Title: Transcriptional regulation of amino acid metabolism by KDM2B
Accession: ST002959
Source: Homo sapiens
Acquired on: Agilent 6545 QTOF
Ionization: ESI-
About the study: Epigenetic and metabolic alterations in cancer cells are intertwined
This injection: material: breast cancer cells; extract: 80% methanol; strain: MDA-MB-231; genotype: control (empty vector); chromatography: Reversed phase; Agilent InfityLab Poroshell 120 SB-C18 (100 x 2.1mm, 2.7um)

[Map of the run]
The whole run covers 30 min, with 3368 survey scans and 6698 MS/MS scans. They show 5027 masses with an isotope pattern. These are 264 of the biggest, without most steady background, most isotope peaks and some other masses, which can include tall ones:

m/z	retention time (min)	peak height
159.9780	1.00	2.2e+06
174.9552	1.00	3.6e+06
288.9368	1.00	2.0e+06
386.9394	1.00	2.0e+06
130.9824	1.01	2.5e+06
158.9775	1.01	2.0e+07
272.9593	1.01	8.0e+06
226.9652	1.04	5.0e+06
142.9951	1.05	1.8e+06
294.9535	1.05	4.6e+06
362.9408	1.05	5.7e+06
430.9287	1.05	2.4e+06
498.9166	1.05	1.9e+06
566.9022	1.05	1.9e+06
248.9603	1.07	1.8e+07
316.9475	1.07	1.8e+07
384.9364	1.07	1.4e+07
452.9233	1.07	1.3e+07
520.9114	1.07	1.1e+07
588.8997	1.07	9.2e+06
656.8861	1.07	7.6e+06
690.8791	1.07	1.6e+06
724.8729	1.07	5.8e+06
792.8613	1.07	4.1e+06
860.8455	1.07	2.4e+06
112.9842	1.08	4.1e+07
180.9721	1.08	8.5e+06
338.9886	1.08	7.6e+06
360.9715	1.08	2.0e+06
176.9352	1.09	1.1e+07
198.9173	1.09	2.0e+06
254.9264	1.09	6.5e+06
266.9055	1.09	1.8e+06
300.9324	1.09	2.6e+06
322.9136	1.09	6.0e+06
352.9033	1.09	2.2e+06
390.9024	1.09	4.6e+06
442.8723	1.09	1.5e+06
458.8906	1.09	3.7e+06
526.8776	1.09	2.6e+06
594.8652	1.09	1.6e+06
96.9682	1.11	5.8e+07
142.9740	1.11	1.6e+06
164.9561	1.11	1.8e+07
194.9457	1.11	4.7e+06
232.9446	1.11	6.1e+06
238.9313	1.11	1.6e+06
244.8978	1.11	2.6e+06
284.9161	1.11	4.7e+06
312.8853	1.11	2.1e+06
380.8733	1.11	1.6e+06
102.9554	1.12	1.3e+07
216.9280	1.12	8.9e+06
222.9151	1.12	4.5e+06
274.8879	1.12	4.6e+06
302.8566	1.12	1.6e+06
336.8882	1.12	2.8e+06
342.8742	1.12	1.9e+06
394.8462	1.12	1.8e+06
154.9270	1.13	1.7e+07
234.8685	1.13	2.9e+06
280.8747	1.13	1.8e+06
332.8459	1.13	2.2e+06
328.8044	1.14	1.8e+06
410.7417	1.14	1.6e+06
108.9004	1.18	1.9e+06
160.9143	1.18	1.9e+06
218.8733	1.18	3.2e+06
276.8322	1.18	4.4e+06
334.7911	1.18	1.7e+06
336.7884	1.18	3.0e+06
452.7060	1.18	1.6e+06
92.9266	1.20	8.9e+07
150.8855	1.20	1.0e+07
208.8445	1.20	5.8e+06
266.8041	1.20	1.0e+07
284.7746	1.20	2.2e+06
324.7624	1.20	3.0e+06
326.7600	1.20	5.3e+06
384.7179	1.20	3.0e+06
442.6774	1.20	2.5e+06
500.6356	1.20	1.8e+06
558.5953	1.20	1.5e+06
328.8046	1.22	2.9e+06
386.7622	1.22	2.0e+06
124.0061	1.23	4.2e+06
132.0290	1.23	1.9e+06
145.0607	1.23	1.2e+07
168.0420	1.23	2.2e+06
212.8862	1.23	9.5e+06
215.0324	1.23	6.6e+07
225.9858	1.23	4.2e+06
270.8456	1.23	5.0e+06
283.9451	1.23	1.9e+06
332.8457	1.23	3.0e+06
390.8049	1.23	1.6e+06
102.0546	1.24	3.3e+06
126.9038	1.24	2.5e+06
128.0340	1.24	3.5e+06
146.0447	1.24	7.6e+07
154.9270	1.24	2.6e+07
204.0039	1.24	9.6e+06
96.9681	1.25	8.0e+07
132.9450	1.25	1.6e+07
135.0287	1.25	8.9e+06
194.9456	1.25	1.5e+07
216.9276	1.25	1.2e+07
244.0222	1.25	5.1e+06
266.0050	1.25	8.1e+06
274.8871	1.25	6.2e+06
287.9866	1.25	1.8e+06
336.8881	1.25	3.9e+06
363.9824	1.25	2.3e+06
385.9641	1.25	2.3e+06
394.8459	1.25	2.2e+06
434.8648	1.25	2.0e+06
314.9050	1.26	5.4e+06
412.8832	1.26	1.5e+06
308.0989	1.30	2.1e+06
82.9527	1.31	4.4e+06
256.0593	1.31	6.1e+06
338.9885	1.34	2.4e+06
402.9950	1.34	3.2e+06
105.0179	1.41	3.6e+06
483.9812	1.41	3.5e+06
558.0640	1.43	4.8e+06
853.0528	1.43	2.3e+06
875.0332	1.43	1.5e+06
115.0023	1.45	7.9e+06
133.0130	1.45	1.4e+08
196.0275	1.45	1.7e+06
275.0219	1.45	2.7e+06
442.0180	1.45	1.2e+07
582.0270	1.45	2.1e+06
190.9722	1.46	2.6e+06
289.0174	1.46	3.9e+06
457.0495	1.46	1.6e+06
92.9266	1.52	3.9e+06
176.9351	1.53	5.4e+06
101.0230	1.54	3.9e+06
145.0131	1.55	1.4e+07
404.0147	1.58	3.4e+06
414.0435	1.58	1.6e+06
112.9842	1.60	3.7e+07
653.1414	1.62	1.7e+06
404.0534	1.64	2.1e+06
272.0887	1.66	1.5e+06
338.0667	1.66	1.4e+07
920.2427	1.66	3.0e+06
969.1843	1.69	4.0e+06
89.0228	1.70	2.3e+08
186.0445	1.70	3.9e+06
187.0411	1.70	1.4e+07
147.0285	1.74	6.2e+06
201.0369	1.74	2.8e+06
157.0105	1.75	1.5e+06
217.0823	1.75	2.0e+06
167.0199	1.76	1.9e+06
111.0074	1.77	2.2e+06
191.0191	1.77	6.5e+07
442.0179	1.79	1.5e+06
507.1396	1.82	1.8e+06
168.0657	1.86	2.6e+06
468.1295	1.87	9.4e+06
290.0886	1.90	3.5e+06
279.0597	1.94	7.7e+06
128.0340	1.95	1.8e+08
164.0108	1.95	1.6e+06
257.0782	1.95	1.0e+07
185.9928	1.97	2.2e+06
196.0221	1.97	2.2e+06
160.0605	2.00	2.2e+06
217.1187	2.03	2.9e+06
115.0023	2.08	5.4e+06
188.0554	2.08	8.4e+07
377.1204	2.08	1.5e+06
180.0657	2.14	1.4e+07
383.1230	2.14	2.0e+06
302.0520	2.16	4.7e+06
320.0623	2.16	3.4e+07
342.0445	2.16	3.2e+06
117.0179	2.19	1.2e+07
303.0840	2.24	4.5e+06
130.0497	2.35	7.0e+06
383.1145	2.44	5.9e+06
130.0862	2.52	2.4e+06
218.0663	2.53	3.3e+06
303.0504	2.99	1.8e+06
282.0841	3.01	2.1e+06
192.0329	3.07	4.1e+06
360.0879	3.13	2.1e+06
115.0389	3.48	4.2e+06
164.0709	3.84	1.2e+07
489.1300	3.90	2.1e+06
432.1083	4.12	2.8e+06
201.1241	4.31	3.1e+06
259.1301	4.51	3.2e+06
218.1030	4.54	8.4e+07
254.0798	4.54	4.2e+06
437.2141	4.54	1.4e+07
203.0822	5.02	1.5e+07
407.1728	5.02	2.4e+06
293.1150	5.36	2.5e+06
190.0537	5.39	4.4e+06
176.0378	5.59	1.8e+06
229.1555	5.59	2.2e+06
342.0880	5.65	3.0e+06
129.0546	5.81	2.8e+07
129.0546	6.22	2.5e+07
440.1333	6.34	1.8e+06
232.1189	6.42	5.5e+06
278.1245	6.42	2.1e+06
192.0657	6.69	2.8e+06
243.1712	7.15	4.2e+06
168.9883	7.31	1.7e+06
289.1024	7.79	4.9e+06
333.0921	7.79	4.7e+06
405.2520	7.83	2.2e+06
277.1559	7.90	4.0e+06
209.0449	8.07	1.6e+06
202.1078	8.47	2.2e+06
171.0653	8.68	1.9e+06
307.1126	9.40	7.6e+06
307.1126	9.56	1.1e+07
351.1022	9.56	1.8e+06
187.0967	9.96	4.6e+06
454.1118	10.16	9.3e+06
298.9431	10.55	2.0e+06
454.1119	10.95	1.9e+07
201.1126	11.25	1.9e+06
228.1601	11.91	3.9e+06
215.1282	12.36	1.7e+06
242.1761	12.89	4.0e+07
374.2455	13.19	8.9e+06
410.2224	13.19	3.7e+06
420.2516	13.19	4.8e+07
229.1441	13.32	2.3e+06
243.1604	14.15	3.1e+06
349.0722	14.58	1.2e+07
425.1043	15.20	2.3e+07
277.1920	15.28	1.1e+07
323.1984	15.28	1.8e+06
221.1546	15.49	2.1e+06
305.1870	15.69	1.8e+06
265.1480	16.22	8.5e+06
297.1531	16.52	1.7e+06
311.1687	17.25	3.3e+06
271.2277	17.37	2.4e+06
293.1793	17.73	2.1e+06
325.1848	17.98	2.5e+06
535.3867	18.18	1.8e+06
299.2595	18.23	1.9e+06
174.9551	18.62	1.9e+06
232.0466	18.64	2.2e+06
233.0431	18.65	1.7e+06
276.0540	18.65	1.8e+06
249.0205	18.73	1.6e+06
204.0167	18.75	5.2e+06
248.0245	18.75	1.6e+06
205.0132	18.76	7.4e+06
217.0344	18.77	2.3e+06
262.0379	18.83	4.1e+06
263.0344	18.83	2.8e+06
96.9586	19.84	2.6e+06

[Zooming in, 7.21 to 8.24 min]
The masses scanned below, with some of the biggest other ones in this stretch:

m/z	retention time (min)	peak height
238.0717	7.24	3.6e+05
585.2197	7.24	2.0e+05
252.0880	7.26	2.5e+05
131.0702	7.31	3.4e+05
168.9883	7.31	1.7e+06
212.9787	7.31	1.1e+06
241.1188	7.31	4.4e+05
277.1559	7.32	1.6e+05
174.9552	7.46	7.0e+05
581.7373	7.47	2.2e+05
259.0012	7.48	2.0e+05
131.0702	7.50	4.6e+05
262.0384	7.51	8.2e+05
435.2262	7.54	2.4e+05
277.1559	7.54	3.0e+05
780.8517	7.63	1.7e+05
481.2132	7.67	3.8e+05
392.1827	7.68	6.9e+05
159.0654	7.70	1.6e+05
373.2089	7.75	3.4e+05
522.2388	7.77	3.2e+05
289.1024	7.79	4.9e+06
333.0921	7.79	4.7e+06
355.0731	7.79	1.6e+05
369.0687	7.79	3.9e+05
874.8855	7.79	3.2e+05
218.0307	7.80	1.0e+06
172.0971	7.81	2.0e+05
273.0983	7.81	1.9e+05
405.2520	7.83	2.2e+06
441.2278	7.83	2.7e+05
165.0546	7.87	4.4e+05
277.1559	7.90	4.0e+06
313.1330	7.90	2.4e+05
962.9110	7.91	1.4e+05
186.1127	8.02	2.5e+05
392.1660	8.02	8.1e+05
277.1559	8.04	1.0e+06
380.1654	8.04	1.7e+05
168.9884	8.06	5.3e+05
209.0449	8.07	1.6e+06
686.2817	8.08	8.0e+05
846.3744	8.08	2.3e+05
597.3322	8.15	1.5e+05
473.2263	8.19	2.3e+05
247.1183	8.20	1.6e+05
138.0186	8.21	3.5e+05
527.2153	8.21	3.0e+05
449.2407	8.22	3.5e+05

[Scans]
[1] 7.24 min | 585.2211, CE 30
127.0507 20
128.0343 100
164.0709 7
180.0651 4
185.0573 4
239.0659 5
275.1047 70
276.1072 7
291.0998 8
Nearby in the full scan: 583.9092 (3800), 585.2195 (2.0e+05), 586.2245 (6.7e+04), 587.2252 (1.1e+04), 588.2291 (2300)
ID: C28H33N4O10-; most likely C28H34N4O10 as [M-H]-. No structure assigned.
Assigned peaks: 127.0507: C5H7N2O2- | 128.0343: C5H6NO3- | 164.0709: C9H10NO2- | 180.0651: C9H10NO3- | 239.0659: C10H11N2O5- | 275.1047: C19H15O2- | 291.0998: C19H15O3-

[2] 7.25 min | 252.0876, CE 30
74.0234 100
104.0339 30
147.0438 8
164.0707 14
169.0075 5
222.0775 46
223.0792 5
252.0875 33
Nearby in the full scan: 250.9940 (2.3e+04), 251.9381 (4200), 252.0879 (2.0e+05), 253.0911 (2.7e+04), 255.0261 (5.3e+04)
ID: Composition C12H14NO5-; not identified further. Class: Carboxylic acids and derivatives.
Assigned peaks: 74.0234: C2H4NO2- | 104.0339: C3H6NO3- | 147.0438: C9H7O2- | 164.0707: C9H10NO2- (loss of C3H4O3) | 252.0875: C12H14NO5- precursor

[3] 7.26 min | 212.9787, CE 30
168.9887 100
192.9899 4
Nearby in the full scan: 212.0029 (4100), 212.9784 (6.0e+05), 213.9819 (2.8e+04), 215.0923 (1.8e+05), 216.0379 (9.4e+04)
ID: Likely PFBA, O=C(O)C(F)(F)C(F)(F)C(F)(F)F (C4HF7O2, [M-H]-). A better scan would help confirm this.
Assigned peaks: 168.9887: C3F7- (loss of CO2)
Candidates for C4HF7O2 [M-H]-, with the chance of each: PFBA, O=C(O)C(F)(F)C(F)(F)C(F)(F)F, p=88% | other, p=12%

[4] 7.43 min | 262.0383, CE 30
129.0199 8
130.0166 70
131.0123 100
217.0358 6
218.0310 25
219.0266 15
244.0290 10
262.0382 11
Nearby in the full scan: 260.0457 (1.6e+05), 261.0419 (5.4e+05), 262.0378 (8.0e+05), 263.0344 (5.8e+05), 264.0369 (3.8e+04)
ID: Reads as metal adduct ion.

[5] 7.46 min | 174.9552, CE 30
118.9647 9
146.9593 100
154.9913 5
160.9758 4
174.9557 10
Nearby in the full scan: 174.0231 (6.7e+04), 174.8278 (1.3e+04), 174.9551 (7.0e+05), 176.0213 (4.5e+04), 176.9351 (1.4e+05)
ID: Reads as inorganic or metal-containing ion. A better scan would help confirm this.

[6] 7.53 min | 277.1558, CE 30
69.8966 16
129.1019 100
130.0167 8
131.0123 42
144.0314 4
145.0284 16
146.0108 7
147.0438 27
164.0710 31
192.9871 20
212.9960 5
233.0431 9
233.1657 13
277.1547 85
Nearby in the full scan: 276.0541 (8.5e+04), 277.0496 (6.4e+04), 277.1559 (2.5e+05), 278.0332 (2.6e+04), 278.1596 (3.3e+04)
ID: [M-H]- of C15H22N2O3; probably H-Ile-Phe, CCC(C)C(N)C(=O)NC(Cc1ccccc1)C(=O)O or a near isomer. Class: Carboxylic acids and derivatives.
Assigned peaks: 129.1019: C6H13N2O- | 145.0284: C9H5O2- | 147.0438: C9H7O2- | 164.0710: C9H10NO2- | 277.1547: C15H21N2O3- precursor

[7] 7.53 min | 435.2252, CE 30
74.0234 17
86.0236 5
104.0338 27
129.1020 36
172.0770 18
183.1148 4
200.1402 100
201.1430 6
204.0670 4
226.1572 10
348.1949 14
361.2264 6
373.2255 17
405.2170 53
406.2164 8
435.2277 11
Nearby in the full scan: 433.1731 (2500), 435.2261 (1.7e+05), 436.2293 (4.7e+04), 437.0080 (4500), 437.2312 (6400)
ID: C21H31N4O6-; most likely C21H32N4O6 as [M-H]-. No structure assigned. Class: Polypeptides.
Assigned peaks: 74.0234: C2H4NO2- | 86.0236: C3H4NO2- | 104.0338: C3H6NO3- | 129.1020: C6H13N2O- | 226.1572: C16H20N-

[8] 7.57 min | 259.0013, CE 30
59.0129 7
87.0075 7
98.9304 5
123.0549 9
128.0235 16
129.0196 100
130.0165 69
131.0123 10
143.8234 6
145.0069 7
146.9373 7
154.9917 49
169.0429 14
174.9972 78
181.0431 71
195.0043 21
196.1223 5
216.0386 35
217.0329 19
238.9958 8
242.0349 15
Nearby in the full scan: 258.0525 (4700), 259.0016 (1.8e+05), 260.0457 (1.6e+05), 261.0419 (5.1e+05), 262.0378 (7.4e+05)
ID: Unknown.

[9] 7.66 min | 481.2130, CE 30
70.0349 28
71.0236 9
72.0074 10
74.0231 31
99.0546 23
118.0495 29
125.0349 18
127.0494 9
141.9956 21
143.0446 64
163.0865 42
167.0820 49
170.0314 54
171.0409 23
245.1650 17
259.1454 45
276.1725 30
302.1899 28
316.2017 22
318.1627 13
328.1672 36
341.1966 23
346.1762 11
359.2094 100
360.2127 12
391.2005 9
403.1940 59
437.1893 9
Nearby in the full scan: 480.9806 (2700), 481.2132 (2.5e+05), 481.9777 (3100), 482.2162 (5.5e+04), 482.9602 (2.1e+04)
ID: C22H33N4O6S-; most likely C22H34N4O6S as [M-H]-. No structure assigned. Class: Polypeptides.
Assigned peaks: 71.0236: C2H3N2O- | 99.0546: C4H7N2O- | 118.0495: C4H8NO3- | 125.0349: C5H5N2O2- | 127.0494: C5H7N2O2- | 141.9956: C5H4NO2S- | 143.0446: C5H7N2O3- | 163.0865: C9H11N2O- | 167.0820: C8H11N2O2- | 170.0314: C6H6N2O4-• | 259.1454: C12H23N2O2S- | 316.2017: C20H28O3-• | 328.1672: C15H26N3O3S- | 346.1762: C15H28N3O4S- | 403.1940: C20H27N4O5- (loss of C2H6OS)
Candidates for C22H34N4O6S [M-H]-, with the chance of each: CCC(C)C(NC(=O)C(N)Cc1ccccc1)C(=O)NC(CS)C(=O)NC(C(=O)O)C(C)O (in silico), p=6% | CC(C)CC(NC(=O)C(N)Cc1ccccc1)C(=O)NC(CS)C(=O)NC(C(=O)O)C(C)O (in silico), p=5% | other, p=89%

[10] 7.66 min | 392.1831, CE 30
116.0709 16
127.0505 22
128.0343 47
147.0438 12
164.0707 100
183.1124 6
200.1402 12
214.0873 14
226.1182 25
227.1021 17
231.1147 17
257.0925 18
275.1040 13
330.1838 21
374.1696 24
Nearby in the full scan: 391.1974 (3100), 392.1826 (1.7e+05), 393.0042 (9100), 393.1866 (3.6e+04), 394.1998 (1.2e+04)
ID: [M-H]- of C19H27N3O6; a weak lead is Val-Glu-Phe, CC(C)C(N)C(=O)NC(CCC(=O)O)C(=O)NC(Cc1ccccc1)C(=O)O or something close to it.
Assigned peaks: 116.0709: C5H10NO2- | 127.0505: C5H7N2O2- | 128.0343: C5H6NO3- | 147.0438: C9H7O2- | 164.0707: C9H10NO2- | 183.1124: C9H15N2O2- | 226.1182: C10H16N3O3- | 227.1021: C10H15N2O4- | 257.0925: C17H11N3-• | 275.1040: C17H13N3O-• | 374.1696: C19H24N3O5- (loss of H2O)

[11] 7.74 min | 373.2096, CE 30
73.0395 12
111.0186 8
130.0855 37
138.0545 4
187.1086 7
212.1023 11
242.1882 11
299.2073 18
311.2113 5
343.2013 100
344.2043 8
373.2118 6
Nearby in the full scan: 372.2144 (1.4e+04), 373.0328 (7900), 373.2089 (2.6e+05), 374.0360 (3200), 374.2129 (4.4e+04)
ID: C16H29N4O6-; most likely C16H30N4O6 as [M-H]-. No structure assigned.

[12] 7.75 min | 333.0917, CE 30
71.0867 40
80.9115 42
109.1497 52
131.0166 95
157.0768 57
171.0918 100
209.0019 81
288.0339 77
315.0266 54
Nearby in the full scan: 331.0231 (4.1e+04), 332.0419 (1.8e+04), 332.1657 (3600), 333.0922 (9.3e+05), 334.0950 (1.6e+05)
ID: Ion formula probably C16H17N2O4S-. Another ion of the same compound would help confirm this.

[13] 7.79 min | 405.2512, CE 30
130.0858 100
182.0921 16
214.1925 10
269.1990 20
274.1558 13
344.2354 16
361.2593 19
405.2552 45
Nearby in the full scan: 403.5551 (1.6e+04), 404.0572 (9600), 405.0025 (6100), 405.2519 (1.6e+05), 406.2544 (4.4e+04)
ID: [M-H]- of C21H34N4O4; a weak lead is Phe-Lys-Ile, CCC(C)C(NC(=O)C(CCCCN)NC(=O)C(N)Cc1ccccc1)C(=O)O or something close to it. Class: Polypeptides.
Assigned peaks: 130.0858: C6H12NO2- | 182.0921: C8H12N3O2- | 269.1990: C18H25N2- | 274.1558: C17H22O3-•
Candidates for C21H34N4O4 [M-H]-, with the chance of each: Phe-Lys-Ile, CCC(C)C(NC(=O)C(CCCCN)NC(=O)C(N)Cc1ccccc1)C(=O)O, p=16% | Phe-Lys-Leu, CC(C)CC(NC(=O)C(CCCCN)NC(=O)C(N)Cc1ccccc1)C(=O)O, p=8% | other, p=76%

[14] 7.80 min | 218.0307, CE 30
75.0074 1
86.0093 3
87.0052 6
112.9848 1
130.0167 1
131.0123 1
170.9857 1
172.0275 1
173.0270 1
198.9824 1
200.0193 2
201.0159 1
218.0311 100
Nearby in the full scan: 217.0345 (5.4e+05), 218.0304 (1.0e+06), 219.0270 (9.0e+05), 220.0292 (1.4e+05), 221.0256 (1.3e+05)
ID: Losses from the precursor: H2O to 200.0193.

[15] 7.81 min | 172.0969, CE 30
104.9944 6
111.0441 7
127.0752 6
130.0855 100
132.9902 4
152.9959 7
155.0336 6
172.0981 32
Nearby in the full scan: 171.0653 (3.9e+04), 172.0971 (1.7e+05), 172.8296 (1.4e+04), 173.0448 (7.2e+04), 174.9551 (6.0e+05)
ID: Losses from the precursor: C2H2O to 130.0855.

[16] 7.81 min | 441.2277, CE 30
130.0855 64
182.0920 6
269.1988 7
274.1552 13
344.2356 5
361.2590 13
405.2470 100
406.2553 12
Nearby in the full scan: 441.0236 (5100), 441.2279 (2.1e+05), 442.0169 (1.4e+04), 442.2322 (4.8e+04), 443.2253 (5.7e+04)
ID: Comes out with scan 13, and together they fit one molecule, C21H34N4O4, as [M-H]- there and [M+Cl]- here. The ion is then C21H34ClN4O4-.
Assigned peaks: 130.0855: C6H12NO2- | 182.0920: C8H12N3O2- | 269.1988: C18H25N2- | 274.1552: C14H25ClNO2- | 361.2590: C20H33N4O2- (loss of CHClO2) | 405.2470: C21H33N4O4- (loss of HCl) | 406.2553: C21H34N4O4-•
Candidates for C21H34N4O4 [M+Cl]-, with the chance of each: Phe-Lys-Ile, CCC(C)C(NC(=O)C(CCCCN)NC(=O)C(N)Cc1ccccc1)C(=O)O, p=21% | Phe-Lys-Leu, CC(C)CC(NC(=O)C(CCCCN)NC(=O)C(N)Cc1ccccc1)C(=O)O, p=14% | other, p=65%

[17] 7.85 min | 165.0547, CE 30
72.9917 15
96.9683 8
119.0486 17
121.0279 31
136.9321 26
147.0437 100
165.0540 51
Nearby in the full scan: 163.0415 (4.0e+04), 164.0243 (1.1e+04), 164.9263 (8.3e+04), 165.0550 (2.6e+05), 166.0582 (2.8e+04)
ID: Composition C9H9O3-; not identified further. Class: Phenylpropanoic acids.
Assigned peaks: 72.9917: C2HO3- (loss of C7H8) | 119.0486: C8H7O- (loss of CH2O2) | 121.0279: C7H5O2- (loss of C2H4O) | 147.0437: C9H7O2- (loss of H2O) | 165.0540: C9H9O3- precursor

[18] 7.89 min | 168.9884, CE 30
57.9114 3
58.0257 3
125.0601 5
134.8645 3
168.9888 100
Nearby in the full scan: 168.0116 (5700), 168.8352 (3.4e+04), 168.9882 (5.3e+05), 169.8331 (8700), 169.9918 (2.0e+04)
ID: Reads as inorganic or metal-containing ion. A better scan would help confirm this.

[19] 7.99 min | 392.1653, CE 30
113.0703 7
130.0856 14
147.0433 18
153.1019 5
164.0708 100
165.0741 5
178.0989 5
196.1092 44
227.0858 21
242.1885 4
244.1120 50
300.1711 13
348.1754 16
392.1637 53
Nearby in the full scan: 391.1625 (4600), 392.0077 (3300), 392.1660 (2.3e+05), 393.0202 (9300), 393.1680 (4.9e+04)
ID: Composition C19H26N3O4S-; not identified further. Class: Carboxylic acids and derivatives.
Assigned peaks: 113.0703: C5H9N2O- | 130.0856: C6H12NO2- | 147.0433: C9H7O2- | 153.1019: C8H13N2O- | 164.0708: C9H10NO2- | 196.1092: C11H16O3-• | 242.1885: C17H24N- | 392.1637: C19H26N3O4S- precursor

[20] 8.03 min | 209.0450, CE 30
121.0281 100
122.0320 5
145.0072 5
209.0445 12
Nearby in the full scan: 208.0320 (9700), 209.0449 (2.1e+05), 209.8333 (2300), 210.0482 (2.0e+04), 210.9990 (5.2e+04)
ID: Composition C10H9O5-; not identified further.
Assigned peaks: 121.0281: C7H5O2- (loss of C3H4O3) | 209.0445: C10H9O5- precursor

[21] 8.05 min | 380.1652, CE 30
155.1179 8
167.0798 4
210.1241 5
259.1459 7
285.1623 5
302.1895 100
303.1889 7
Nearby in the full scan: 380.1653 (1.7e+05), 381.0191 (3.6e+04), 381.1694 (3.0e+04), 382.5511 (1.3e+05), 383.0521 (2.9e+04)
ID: Ion formula probably C18H26N3O4S-.

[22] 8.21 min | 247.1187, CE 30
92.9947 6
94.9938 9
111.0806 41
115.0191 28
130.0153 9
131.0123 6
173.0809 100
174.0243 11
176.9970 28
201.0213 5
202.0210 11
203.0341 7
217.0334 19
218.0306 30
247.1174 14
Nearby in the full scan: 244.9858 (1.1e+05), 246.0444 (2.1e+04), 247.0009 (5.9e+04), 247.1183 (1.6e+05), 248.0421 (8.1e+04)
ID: Composition C11H19O6-; not identified further. Class: Hydroxy acids and derivatives.
Assigned peaks: 111.0806: C7H11O- | 173.0809: C8H13O4- (loss of C3H6O2) | 247.1174: C11H19O6- precursor

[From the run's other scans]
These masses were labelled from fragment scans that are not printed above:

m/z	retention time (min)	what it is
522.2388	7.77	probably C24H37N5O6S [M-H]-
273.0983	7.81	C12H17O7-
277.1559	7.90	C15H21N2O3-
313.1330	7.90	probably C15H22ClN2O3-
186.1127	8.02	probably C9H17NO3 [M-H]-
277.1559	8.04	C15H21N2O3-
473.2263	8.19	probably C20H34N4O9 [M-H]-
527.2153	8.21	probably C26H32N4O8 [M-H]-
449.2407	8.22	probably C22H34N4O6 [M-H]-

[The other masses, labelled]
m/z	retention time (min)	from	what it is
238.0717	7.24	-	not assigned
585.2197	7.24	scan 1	probably C28H34N4O10 [M-H]-
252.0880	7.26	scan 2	C12H14NO5-
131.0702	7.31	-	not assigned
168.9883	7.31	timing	probably an in-source fragment of the molecule that gives 212.9787 (likely PFBA), usually a lab contaminant
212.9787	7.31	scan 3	likely PFBA, C4HF7O2 [M-H]-, usually a lab contaminant
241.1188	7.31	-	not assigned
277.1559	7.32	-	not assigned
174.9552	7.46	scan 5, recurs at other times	probably an inorganic or metal-containing ion (perhaps background, or a peak's tail)
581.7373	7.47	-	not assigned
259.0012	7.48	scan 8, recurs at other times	not assigned (perhaps background, or a peak's tail)
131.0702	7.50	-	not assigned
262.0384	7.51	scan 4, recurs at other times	probably a metal adduct ion (perhaps background, or a peak's tail)
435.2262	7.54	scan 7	probably C21H32N4O6 [M-H]-
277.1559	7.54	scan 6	likely H-Ile-Phe or an isomer, C15H22N2O3 [M-H]-
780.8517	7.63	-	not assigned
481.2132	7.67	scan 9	probably C22H34N4O6S [M-H]-
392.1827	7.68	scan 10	tentatively Val-Glu-Phe or an isomer, C19H27N3O6 [M-H]-
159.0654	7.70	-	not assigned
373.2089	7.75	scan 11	probably C16H30N4O6 [M-H]-
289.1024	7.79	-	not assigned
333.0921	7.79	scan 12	tentatively C16H17N2O4S-, which with 369.0687 and 355.0731 fits [M-H]- of C16H18N2O4S
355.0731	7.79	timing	probably [M+Na-2H]- of the molecule that gives 333.0921 (tentatively C16H18N2O4S)
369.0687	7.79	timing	probably [M+Cl]- of the molecule that gives 333.0921 (tentatively C16H18N2O4S)
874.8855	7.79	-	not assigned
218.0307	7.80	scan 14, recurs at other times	not assigned (perhaps background, or a peak's tail)
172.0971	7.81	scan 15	not assigned
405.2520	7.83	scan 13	tentatively Phe-Lys-Ile or an isomer, C21H34N4O4 [M-H]-
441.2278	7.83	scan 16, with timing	probably [M+Cl]- of the molecule that gives 405.2520 (tentatively Phe-Lys-Ile or an isomer)
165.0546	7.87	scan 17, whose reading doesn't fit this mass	not assigned
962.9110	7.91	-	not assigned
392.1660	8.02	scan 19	C19H26N3O4S-
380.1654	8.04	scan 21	tentatively C18H26N3O4S-
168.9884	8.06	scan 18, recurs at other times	probably an inorganic or metal-containing ion (perhaps background, or a peak's tail)
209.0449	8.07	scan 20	C10H9O5-
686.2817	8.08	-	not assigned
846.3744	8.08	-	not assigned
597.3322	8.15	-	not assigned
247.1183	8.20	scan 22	C11H19O6-
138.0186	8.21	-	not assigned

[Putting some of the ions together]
- At 7.31 min, 2 masses probably come from one molecule, likely PFBA (C4HF7O2), usually a lab contaminant: 212.9787 [M-H]- and 168.9883 fragment.
- At 7.79 min, 3 masses probably come from one molecule, C16H18N2O4S: 333.0921 [M-H]-, 369.0687 [M+Cl]- and 355.0731 [M+Na-2H]-.
- At 7.83 min, 2 masses probably come from one molecule, tentatively Phe-Lys-Ile or an isomer (C21H34N4O4): 405.2520 [M-H]- and 441.2278 [M+Cl]-.